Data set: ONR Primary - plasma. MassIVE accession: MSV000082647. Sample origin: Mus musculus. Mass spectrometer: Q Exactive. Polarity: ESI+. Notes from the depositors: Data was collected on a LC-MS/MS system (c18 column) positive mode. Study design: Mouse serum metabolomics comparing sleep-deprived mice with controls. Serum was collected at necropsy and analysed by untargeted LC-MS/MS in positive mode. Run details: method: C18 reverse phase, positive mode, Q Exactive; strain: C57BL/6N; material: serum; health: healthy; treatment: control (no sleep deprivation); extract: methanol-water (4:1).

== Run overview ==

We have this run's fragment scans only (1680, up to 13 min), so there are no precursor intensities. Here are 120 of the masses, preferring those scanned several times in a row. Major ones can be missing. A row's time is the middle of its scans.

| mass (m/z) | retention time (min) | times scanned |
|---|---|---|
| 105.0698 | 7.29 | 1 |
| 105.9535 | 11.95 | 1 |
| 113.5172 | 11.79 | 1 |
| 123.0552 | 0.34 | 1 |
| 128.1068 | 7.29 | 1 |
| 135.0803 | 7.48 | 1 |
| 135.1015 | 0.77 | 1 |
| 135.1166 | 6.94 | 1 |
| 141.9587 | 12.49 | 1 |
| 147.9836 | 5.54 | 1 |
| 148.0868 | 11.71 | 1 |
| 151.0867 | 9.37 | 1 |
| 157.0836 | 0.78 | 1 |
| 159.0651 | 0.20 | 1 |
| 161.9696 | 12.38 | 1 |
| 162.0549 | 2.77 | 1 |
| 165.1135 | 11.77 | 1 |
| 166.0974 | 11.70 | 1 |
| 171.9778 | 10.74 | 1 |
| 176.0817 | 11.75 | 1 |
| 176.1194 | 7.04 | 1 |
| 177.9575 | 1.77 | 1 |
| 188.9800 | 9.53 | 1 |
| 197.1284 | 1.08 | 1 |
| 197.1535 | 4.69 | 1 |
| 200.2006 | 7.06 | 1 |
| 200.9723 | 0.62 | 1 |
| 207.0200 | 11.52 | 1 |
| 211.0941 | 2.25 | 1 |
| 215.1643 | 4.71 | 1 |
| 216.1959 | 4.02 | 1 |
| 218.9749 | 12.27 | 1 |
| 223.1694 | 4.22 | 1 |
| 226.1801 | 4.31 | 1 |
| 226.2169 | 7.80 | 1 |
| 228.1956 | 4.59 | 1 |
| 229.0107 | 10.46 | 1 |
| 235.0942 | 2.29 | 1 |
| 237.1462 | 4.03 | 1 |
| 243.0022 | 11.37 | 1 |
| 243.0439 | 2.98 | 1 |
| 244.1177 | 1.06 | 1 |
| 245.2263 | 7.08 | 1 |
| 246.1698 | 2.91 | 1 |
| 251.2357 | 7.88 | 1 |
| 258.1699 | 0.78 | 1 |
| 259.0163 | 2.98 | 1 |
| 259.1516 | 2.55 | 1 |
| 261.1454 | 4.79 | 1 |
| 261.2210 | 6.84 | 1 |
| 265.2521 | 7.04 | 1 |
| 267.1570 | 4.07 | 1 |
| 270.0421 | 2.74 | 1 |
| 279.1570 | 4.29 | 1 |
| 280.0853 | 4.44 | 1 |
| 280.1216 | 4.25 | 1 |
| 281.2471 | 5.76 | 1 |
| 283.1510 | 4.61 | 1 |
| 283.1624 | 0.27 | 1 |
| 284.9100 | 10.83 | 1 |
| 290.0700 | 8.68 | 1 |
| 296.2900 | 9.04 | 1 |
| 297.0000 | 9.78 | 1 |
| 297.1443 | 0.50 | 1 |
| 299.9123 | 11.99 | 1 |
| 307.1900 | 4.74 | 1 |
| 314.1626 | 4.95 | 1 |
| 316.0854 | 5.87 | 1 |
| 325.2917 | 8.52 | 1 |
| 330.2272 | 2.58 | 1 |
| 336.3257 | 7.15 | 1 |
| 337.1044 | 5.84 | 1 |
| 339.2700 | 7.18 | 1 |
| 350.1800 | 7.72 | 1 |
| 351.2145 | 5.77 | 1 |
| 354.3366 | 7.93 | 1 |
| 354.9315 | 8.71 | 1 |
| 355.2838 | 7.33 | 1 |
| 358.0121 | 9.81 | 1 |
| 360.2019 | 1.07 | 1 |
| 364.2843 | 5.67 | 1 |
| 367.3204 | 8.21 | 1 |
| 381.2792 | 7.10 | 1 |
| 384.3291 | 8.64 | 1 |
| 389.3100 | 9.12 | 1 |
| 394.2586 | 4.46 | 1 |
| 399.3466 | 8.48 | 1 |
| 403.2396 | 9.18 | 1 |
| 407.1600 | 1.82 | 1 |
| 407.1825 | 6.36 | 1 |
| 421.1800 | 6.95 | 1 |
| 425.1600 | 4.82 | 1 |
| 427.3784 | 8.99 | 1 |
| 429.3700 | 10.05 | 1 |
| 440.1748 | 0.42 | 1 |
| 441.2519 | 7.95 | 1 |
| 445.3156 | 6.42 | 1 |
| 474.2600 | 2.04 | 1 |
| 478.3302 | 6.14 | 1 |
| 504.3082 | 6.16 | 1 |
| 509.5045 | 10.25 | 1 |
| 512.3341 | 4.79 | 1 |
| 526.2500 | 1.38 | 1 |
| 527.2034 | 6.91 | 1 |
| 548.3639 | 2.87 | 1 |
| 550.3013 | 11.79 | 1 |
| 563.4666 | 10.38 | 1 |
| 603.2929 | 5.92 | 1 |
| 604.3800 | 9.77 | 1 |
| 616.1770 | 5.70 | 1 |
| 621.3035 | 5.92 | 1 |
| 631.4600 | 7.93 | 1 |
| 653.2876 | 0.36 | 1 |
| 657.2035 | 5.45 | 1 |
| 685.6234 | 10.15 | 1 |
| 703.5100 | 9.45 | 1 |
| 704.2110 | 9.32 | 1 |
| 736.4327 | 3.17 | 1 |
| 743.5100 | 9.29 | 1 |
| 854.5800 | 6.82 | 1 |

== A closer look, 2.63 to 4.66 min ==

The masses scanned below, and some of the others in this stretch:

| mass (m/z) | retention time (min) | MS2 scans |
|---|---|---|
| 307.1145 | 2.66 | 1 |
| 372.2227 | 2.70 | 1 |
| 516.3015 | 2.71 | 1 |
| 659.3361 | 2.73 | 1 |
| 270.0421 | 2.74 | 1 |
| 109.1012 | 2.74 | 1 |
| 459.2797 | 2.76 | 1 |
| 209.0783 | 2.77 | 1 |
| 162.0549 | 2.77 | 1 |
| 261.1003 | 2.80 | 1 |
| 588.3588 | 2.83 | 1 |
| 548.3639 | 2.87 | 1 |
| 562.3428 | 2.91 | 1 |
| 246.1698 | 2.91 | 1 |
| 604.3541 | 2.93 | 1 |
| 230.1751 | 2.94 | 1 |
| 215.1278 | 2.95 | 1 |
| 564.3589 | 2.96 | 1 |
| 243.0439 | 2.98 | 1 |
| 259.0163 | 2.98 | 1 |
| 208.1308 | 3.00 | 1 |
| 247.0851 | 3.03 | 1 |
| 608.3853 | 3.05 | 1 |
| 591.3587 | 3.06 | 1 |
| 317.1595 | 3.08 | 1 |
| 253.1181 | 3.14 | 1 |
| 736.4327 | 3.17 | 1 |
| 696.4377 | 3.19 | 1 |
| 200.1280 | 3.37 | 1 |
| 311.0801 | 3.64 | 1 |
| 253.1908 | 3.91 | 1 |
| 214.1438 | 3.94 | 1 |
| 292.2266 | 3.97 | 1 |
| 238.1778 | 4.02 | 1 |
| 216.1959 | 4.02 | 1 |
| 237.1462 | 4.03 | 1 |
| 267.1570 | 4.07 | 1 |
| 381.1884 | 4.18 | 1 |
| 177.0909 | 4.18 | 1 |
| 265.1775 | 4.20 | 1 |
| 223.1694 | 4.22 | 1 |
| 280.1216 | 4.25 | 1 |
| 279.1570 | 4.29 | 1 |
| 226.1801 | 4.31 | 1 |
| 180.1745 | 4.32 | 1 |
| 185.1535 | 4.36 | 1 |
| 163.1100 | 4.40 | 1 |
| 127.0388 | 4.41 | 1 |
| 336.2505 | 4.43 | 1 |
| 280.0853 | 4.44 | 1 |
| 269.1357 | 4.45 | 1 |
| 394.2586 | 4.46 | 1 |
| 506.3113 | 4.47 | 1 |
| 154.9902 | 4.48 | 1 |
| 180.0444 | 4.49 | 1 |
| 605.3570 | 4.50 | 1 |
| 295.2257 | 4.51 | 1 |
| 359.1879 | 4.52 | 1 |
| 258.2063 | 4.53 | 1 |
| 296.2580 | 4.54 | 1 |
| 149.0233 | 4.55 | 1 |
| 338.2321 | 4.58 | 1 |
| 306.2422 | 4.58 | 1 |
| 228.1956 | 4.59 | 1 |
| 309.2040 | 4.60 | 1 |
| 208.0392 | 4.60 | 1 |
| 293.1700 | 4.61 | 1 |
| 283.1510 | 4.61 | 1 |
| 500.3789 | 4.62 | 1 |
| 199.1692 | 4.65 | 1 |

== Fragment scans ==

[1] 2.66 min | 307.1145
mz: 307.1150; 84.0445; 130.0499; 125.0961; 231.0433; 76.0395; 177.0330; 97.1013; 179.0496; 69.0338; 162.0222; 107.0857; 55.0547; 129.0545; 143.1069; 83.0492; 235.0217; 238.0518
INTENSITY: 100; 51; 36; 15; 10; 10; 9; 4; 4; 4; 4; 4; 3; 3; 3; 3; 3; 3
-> By mass alone: 143.1069 C8H15O2+, 130.0499 C5H8NO3+, 129.0545 C6H9O3+, 125.0961 C8H13O+, 107.0857 C8H11+, 97.1013 C7H13+, 84.0445 C4H6NO+, 83.0492 C5H7O+, 76.0395 C2H6NO2+, 69.0338 C4H5O+, 55.0547 C4H7+. Candidate ion formulas, none certain: C12H23N2O3S2+ 0.43.

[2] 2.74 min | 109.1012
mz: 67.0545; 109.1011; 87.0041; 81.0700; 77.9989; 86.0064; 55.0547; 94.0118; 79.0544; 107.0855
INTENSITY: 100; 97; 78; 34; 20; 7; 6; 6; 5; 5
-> The ion is C8H13+. May be an in-source fragment.
Annotated peaks: 55.0547 = C4H7+ loss of C4H6 | 67.0545 = C5H7+ loss of C3H6 | 79.0544 = C6H7+ loss of C2H6 | 81.0700 = C6H9+ loss of C2H4 | 109.1011 = C8H13+ (precursor)

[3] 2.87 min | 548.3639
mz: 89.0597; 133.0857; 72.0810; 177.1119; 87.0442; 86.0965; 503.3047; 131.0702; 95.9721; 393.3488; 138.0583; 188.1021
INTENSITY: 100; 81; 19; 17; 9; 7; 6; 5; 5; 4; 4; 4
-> Ion C24H54NO12+, likely [M+NH4]+ of C24H50O12; structure open.
Annotated peaks: 87.0442 = C4H7O2+ | 89.0597 = C4H9O2+ | 131.0702 = C6H11O3+ | 133.0857 = C6H13O3+ | 177.1119 = C8H17O4+ | 503.3047 = C22H47O12+ loss of C2H7N
Structure candidates for C24H50O12 [M+NH4]+, most likely first: CCOCCOCCOCCOCCOCCOCCOCCOCCOCCOCCOCCO (in silico): 0.13 | none of these: 0.87

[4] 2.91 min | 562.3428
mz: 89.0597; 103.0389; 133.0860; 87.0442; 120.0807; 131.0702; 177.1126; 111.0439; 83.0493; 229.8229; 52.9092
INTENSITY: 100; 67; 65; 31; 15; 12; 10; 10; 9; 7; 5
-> Ion C24H52NO13+, likely [M+NH4]+ of C24H48O13; structure open. Class: Carboxylic acids and derivatives.
Annotated peaks: 83.0493 = C5H7O+ | 87.0442 = C4H7O2+ | 89.0597 = C4H9O2+ | 103.0389 = C4H7O3+ | 111.0439 = C6H7O2+ | 131.0702 = C6H11O3+ | 133.0860 = C6H13O3+ | 177.1126 = C8H17O4+
Structure candidates for C24H48O13 [M+NH4]+, most likely first: CCOC(=O)COCCOCCOCCOCCOCCOCCOCCOCCOCCOCCO (in silico): 0.19 | COC(=O)CCOCCOCCOCCOCCOCCOCCOCCOCCOCCOCCO: 0.03 | none of these: 0.78

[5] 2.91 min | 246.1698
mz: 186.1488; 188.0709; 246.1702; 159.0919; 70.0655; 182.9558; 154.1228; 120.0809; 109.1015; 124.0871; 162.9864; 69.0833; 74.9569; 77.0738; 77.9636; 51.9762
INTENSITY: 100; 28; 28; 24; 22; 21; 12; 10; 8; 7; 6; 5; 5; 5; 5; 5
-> The ion is C12H24NO4+.
Annotated peaks: 70.0655 = C4H8N+ loss of C8H16O4 | 109.1015 = C8H13+ loss of C4H11NO4 | 120.0809 = C8H10N+ | 154.1228 = C9H16NO+ loss of C3H8O3 | 186.1488 = C10H20NO2+ loss of C2H4O2 | 246.1702 = C12H24NO4+ (precursor)

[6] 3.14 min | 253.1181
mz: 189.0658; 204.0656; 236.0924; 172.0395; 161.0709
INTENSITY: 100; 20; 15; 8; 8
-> The ion is C12H17N2O4+.
Annotated peaks: 161.0709 = C9H9N2O+ loss of C3H8O3 | 172.0395 = C10H6NO2+ | 189.0658 = C10H9N2O2+ | 204.0656 = C11H10NO3+ | 236.0924 = C12H14NO4+ loss of NH3

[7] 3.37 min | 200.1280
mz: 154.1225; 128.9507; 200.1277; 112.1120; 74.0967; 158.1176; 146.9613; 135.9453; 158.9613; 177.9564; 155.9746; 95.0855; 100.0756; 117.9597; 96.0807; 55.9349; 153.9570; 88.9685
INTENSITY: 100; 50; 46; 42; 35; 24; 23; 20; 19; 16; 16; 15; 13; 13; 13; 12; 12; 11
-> Ion C10H18NO3+, likely [M+H]+ of C10H17NO3; structure open. Class: Carboxylic acids and derivatives.
Annotated peaks: 74.0967 = C4H12N+ loss of C6H6O3 | 95.0855 = C7H11+ loss of C3H7NO3 | 96.0807 = C6H10N+ loss of C4H8O3 | 100.0756 = C5H10NO+ loss of C5H8O2 | 112.1120 = C7H14N+ loss of C3H4O3 | 154.1225 = C9H16NO+ loss of CH2O2 | 158.1176 = C8H16NO2+ loss of C2H2O | 200.1277 = C10H18NO3+ (precursor)

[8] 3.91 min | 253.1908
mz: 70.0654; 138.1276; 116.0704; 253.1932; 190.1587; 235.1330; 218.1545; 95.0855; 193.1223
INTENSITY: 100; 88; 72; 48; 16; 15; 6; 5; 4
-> Ion formula probably C14H25N2O2+.
Annotated peaks: 70.0654 = C4H8N+ loss of C10H17NO2 | 95.0855 = C7H11+ loss of C7H14N2O2 | 116.0704 = C5H10NO2+ loss of C9H15N | 138.1276 = C9H16N+ loss of C5H9NO2 | 190.1587 = C13H20N+ loss of CH5NO2 | 193.1223 = C12H17O2+ loss of C2H8N2 | 218.1545 = C14H20NO+ loss of H2O + NH3 | 253.1932 = C14H25N2O2+ (precursor)

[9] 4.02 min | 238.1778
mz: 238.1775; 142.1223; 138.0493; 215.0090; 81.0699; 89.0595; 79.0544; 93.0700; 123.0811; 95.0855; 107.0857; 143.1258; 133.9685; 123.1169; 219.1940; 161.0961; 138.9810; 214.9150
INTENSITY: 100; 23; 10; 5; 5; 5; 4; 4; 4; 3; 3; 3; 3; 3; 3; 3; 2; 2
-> The ion is C12H25NNaO2+. Another ion of the same compound would help confirm this.
Annotated peaks: 79.0544 = C6H7+ | 81.0699 = C6H9+ | 93.0700 = C7H9+ | 95.0855 = C7H11+ | 107.0857 = C8H11+ | 123.0811 = C8H11O+ | 123.1169 = C9H15+ | 142.1223 = C8H16NO+ loss of C4H9NaO | 238.1775 = C12H25NNaO2+ (precursor)

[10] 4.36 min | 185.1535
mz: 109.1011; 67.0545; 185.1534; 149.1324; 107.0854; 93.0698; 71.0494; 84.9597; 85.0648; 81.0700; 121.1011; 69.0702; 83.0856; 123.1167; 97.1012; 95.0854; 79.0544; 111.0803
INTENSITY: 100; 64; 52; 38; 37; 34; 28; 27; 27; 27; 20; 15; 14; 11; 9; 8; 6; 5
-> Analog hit: 3-hydroxy-4-decenoic acid | CCCCCC=CC(O)CC(=O)O | [M+H-H2O]+ | delta +16.0313 | +CH4. 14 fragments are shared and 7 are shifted. Ion formula C11H21O2+. Treat the relationship as a lead only.
Annotated peaks: 67.0545 = C5H7+ loss of C6H14O2 | 69.0702 = C5H9+ loss of C6H12O2 | 71.0494 = C4H7O+ loss of C7H14O | 79.0544 = C6H7+ | 81.0700 = C6H9+ loss of C5H12O2 | 83.0856 = C6H11+ loss of C5H10O2 | 85.0648 = C5H9O+ loss of C6H12O | 93.0698 = C7H9+ | 95.0854 = C7H11+ loss of C4H10O2 | 97.1012 = C7H13+ loss of C4H8O2 | 107.0854 = C8H11+ | 109.1011 = C8H13+ loss of C3H8O2 | 111.0803 = C7H11O+ loss of C4H10O | 121.1011 = C9H13+ | 123.1167 = C9H15+ loss of C2H6O2 | 149.1324 = C11H17+ loss of 2 H2O | 185.1534 = C11H21O2+ (precursor)

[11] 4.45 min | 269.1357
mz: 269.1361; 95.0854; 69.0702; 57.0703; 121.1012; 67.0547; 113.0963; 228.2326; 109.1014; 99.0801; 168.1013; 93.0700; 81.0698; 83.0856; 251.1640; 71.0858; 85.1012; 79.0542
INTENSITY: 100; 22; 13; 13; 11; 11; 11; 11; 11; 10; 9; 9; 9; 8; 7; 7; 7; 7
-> The ion is C12H22NaO5+. Another ion of the same compound would help confirm this.
Annotated peaks: 57.0703 = C4H9+ | 67.0547 = C5H7+ | 69.0702 = C5H9+ | 71.0858 = C5H11+ loss of C7H11NaO5 | 79.0542 = C6H7+ | 81.0698 = C6H9+ loss of C6H13NaO5 | 83.0856 = C6H11+ loss of C6H11NaO5 | 85.1012 = C6H13+ loss of C6H9NaO5 | 93.0700 = C7H9+ | 95.0854 = C7H11+ loss of C5H11NaO5 | 99.0801 = C6H11O+ loss of C6H11NaO4 | 109.1014 = C8H13+ loss of C4H9NaO5 | 113.0963 = C7H13O+ loss of C5H9NaO4 | 121.1012 = C9H13+ | 269.1361 = C12H22NaO5+ (precursor)

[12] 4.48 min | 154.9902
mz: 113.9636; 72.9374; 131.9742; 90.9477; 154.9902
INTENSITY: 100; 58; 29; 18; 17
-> Reads as inorganic or metal-containing ion.

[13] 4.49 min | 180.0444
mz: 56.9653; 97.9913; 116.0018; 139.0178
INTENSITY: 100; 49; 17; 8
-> Reads as calcium adduct ion (CaC6H10N3O+).

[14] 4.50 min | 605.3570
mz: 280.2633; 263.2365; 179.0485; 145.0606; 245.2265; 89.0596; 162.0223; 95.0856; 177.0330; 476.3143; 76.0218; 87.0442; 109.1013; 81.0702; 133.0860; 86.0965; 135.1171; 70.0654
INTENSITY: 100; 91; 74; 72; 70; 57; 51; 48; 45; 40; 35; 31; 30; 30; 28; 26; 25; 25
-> Neutral losses: C5H7NO3 to 476.3143. By mass alone: 145.0606 C5H9N2O3+, 135.1171 C10H15+, 133.0860 C6H13O3+, 109.1013 C8H13+, 95.0856 C7H11+, 89.0596 C4H9O2+, 87.0442 C4H7O2+, 86.0965 C5H12N+, 81.0702 C6H9+, 70.0654 C4H8N+.

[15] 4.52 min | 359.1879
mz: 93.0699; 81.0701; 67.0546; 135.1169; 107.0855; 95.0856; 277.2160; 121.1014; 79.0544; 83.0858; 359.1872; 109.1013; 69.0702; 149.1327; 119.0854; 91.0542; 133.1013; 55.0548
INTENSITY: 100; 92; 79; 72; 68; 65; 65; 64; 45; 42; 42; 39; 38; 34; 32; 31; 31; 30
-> By mass alone: 149.1327 C11H17+, 135.1169 C10H15+, 133.1013 C10H13+, 121.1014 C9H13+, 119.0854 C9H11+, 109.1013 C8H13+, 107.0855 C8H11+, 95.0856 C7H11+, 93.0699 C7H9+, 91.0542 C7H7+, 83.0858 C6H11+, 81.0701 C6H9+, 79.0544 C6H7+, 69.0702 C5H9+, 67.0546 C5H7+, 55.0548 C4H7+. Candidate ion formulas, none certain: C18H31O5S+ 0.25; C21H28ClN2O+ 0.13.

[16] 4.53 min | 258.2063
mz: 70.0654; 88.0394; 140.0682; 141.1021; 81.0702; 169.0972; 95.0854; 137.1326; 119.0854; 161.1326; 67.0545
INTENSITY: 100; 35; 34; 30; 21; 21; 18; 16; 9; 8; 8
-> Ion C14H28NO3+, likely [M+H]+ of C14H27NO3; structure open.
Annotated peaks: 67.0545 = C5H7+ loss of C9H21NO3 | 70.0654 = C4H8N+ loss of C10H20O3 | 81.0702 = C6H9+ loss of C8H19NO3 | 88.0394 = C3H6NO2+ loss of C11H22O | 95.0854 = C7H11+ loss of C7H17NO3 | 119.0854 = C9H11+ | 137.1326 = C10H17+ loss of C4H11NO3 | 161.1326 = C12H17+
Structure candidates for C14H27NO3 [M+H]+, most likely first: CCCCCCCCC=CCNC(CO)C(=O)O: 0.07 | CCCCCC=CCCCNC(C(=O)O)C(C)O: 0.03 | none of these: 0.90

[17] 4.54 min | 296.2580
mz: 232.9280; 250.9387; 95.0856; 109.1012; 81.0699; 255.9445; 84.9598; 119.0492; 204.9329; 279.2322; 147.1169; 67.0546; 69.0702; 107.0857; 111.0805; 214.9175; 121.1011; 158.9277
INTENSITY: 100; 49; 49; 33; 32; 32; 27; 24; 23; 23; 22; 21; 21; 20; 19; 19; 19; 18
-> The ion is C18H34NO2+.
Annotated peaks: 67.0546 = C5H7+ | 69.0702 = C5H9+ | 81.0699 = C6H9+ | 95.0856 = C7H11+ | 107.0857 = C8H11+ loss of C10H23NO2 | 109.1012 = C8H13+ loss of C10H21NO2 | 111.0805 = C7H11O+ loss of C11H23NO | 119.0492 = C8H7O+ | 121.1011 = C9H13+ loss of C9H21NO2 | 147.1169 = C11H15+ | 279.2322 = C18H31O2+ loss of NH3

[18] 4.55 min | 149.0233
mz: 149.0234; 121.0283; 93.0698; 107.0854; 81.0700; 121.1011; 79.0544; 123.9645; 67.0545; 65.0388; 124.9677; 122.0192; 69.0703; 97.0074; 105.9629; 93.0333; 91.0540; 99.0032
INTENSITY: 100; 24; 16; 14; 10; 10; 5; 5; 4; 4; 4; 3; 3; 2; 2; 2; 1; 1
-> The ion is C8H5O3+.

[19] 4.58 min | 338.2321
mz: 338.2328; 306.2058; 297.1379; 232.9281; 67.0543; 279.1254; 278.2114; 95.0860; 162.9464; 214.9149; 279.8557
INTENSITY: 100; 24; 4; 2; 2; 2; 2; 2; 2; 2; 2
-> Ion formula probably C19H32NO4+.
Annotated peaks: 67.0543 = C5H7+ | 95.0860 = C7H11+ | 278.2114 = C17H28NO2+ loss of C2H4O2 | 306.2058 = C18H28NO3+ loss of CH4O | 338.2328 = C19H32NO4+ (precursor)
Structure candidates for C19H31NO4 [M+H]+, most likely first: C=C1CCCC2(C)CC3OC(=O)C(CNCC(OC)OC)C3CC12: 0.16 | COC1OC2OC3(CC4CCC5CCN4CC5)C(O)CC(C2C)C13: 0.04 | none of these: 0.80

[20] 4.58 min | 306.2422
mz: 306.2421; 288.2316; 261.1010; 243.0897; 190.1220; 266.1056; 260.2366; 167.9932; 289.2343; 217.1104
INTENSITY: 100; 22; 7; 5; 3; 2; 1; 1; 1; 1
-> Ion formula probably C19H32NO2+.
Annotated peaks: 190.1220 = C12H16NO+ loss of C7H16O | 260.2366 = C18H30N+ loss of CH2O2 | 288.2316 = C19H30NO+ loss of H2O | 306.2421 = C19H32NO2+ (precursor)

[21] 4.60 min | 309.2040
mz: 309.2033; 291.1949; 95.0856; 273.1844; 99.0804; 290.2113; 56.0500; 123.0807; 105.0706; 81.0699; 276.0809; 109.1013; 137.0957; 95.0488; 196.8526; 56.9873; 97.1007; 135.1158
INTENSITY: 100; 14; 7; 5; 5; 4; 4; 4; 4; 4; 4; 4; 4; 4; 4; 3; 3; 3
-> Neutral losses: H2O to 291.1949. By mass alone: 109.1013 C8H13+, 99.0804 C6H11O+, 97.1007 C7H13+, 95.0856 C7H11+, 95.0488 C6H7O+, 81.0699 C6H9+, 56.0500 C3H6N+.

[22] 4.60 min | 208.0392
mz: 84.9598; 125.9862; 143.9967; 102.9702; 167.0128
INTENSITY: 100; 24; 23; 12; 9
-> Reads as calcium adduct ion (CaC7H10N3O2+).

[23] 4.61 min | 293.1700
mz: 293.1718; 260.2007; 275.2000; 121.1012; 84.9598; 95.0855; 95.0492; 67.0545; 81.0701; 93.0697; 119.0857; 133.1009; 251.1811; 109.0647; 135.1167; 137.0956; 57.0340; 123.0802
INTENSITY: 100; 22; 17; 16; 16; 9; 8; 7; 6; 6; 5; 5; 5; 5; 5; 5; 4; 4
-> By mass alone: 135.1167 C10H15+, 121.1012 C9H13+, 119.0857 C9H11+, 109.0647 C7H9O+, 95.0855 C7H11+, 95.0492 C6H7O+, 93.0697 C7H9+, 81.0701 C6H9+, 67.0545 C5H7+, 57.0340 C3H5O+.

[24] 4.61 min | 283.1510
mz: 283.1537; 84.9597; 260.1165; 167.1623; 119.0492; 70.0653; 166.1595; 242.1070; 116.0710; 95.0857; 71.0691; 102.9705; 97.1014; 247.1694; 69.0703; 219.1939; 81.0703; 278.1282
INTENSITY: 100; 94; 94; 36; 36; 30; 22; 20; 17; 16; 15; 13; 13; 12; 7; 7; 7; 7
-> By mass alone: 116.0710 C5H10NO2+, 97.1014 C7H13+, 95.0857 C7H11+, 81.0703 C6H9+, 70.0653 C4H8N+, 69.0703 C5H9+.

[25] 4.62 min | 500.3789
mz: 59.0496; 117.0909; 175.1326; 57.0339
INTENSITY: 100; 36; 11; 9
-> [M+NH4]+ of C24H50O9, probably PPG (8), CC(O)COC(C)COC(C)COC(C)COC(C)COC(C)COC(C)COC(C)CO. Class: Organooxygen compounds.
Annotated peaks: 57.0339 = C3H5O+ | 59.0496 = C3H7O+ | 117.0909 = C6H13O2+ | 175.1326 = C9H19O3+
Structure candidates for C24H50O9 [M+NH4]+, most likely first: PPG (8), CC(O)COC(C)COC(C)COC(C)COC(C)COC(C)COC(C)COC(C)CO: 0.72 | CC(O)COC(C)COC(C)COC(C)COCC(C)OCC(C)OCC(C)OCC(C)O: 0.06 | none of these: 0.22

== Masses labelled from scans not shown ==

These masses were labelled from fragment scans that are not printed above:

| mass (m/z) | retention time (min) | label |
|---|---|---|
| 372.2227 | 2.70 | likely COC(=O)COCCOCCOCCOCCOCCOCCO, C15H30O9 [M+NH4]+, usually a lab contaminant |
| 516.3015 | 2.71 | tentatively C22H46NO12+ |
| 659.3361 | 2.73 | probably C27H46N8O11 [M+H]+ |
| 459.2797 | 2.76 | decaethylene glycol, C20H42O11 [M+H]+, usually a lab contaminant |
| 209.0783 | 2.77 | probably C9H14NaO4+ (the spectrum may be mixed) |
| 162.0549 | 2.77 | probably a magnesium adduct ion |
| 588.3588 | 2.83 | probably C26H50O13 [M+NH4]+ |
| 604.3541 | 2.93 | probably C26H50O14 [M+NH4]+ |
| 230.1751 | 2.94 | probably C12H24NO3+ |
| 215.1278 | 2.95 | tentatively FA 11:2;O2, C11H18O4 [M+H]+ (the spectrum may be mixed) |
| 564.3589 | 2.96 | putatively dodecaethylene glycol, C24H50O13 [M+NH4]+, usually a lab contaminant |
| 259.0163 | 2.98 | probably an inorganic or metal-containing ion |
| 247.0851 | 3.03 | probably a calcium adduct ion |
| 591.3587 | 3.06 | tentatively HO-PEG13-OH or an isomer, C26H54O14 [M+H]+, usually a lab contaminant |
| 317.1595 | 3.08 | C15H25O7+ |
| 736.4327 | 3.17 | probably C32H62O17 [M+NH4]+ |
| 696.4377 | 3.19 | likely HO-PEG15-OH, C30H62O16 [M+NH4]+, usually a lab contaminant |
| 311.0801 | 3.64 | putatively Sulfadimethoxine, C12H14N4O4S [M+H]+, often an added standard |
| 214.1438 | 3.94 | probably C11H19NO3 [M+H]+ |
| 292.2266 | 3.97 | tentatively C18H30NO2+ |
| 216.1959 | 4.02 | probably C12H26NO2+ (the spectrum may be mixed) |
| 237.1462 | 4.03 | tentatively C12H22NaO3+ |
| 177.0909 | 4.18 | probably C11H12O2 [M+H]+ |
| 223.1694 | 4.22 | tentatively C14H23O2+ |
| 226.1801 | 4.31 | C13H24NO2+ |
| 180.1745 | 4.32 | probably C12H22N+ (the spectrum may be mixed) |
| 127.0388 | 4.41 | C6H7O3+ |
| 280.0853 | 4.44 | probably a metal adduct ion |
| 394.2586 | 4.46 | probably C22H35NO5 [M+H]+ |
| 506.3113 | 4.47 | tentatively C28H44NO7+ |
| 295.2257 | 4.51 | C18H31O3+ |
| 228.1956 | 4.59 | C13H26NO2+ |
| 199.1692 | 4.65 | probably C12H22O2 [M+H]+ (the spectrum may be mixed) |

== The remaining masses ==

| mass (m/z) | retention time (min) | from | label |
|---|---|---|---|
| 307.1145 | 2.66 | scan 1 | no label |
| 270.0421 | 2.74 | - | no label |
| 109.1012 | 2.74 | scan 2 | C8H13+ |
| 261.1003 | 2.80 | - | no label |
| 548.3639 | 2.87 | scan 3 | probably C24H50O12 [M+NH4]+ |
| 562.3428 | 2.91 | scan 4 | probably C24H48O13 [M+NH4]+ |
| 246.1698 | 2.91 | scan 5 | C12H24NO4+ |
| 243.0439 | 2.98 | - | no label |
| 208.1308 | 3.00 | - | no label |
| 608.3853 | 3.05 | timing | probably [M+NH4]+ of the molecule that gives 591.3587 (tentatively HO-PEG13-OH or an isomer), usually a lab contaminant |
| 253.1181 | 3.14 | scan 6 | C12H17N2O4+ |
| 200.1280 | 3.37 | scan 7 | probably C10H17NO3 [M+H]+ |
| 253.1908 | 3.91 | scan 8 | tentatively C14H25N2O2+ |
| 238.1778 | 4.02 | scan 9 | probably C12H25NNaO2+ |
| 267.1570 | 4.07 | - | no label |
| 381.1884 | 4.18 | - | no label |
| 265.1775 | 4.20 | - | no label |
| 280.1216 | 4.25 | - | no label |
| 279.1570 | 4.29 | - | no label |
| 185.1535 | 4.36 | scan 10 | C11H21O2+ |
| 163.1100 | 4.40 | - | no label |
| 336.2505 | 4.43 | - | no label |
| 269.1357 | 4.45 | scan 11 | probably C12H22NaO5+ |
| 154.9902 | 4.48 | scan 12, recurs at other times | probably an inorganic or metal-containing ion (perhaps background, or a peak's tail) |
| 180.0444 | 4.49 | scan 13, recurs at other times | probably a calcium adduct ion (perhaps background, or a peak's tail) |
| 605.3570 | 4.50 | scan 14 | no label |
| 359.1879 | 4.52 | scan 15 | no label |
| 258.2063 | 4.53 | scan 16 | probably C14H27NO3 [M+H]+ |
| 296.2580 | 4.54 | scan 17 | C18H34NO2+ |
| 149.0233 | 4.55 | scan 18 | probably C8H5O3+ |
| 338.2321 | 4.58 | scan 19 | tentatively C19H32NO4+ |
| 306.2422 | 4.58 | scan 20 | tentatively C19H32NO2+ |
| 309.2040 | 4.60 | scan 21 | no label |
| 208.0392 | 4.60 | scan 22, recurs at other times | probably a calcium adduct ion (perhaps background, or a peak's tail) |
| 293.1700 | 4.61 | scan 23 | no label |
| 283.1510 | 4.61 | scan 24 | no label |
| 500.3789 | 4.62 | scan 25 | likely PPG (8), C24H50O9 [M+NH4]+, usually a lab contaminant |

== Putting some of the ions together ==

- At 3.06 min, 2 masses probably come from one molecule, tentatively HO-PEG13-OH or an isomer (C26H54O14), usually a lab contaminant: 591.3587 [M+H]+ and 608.3853 [M+NH4]+.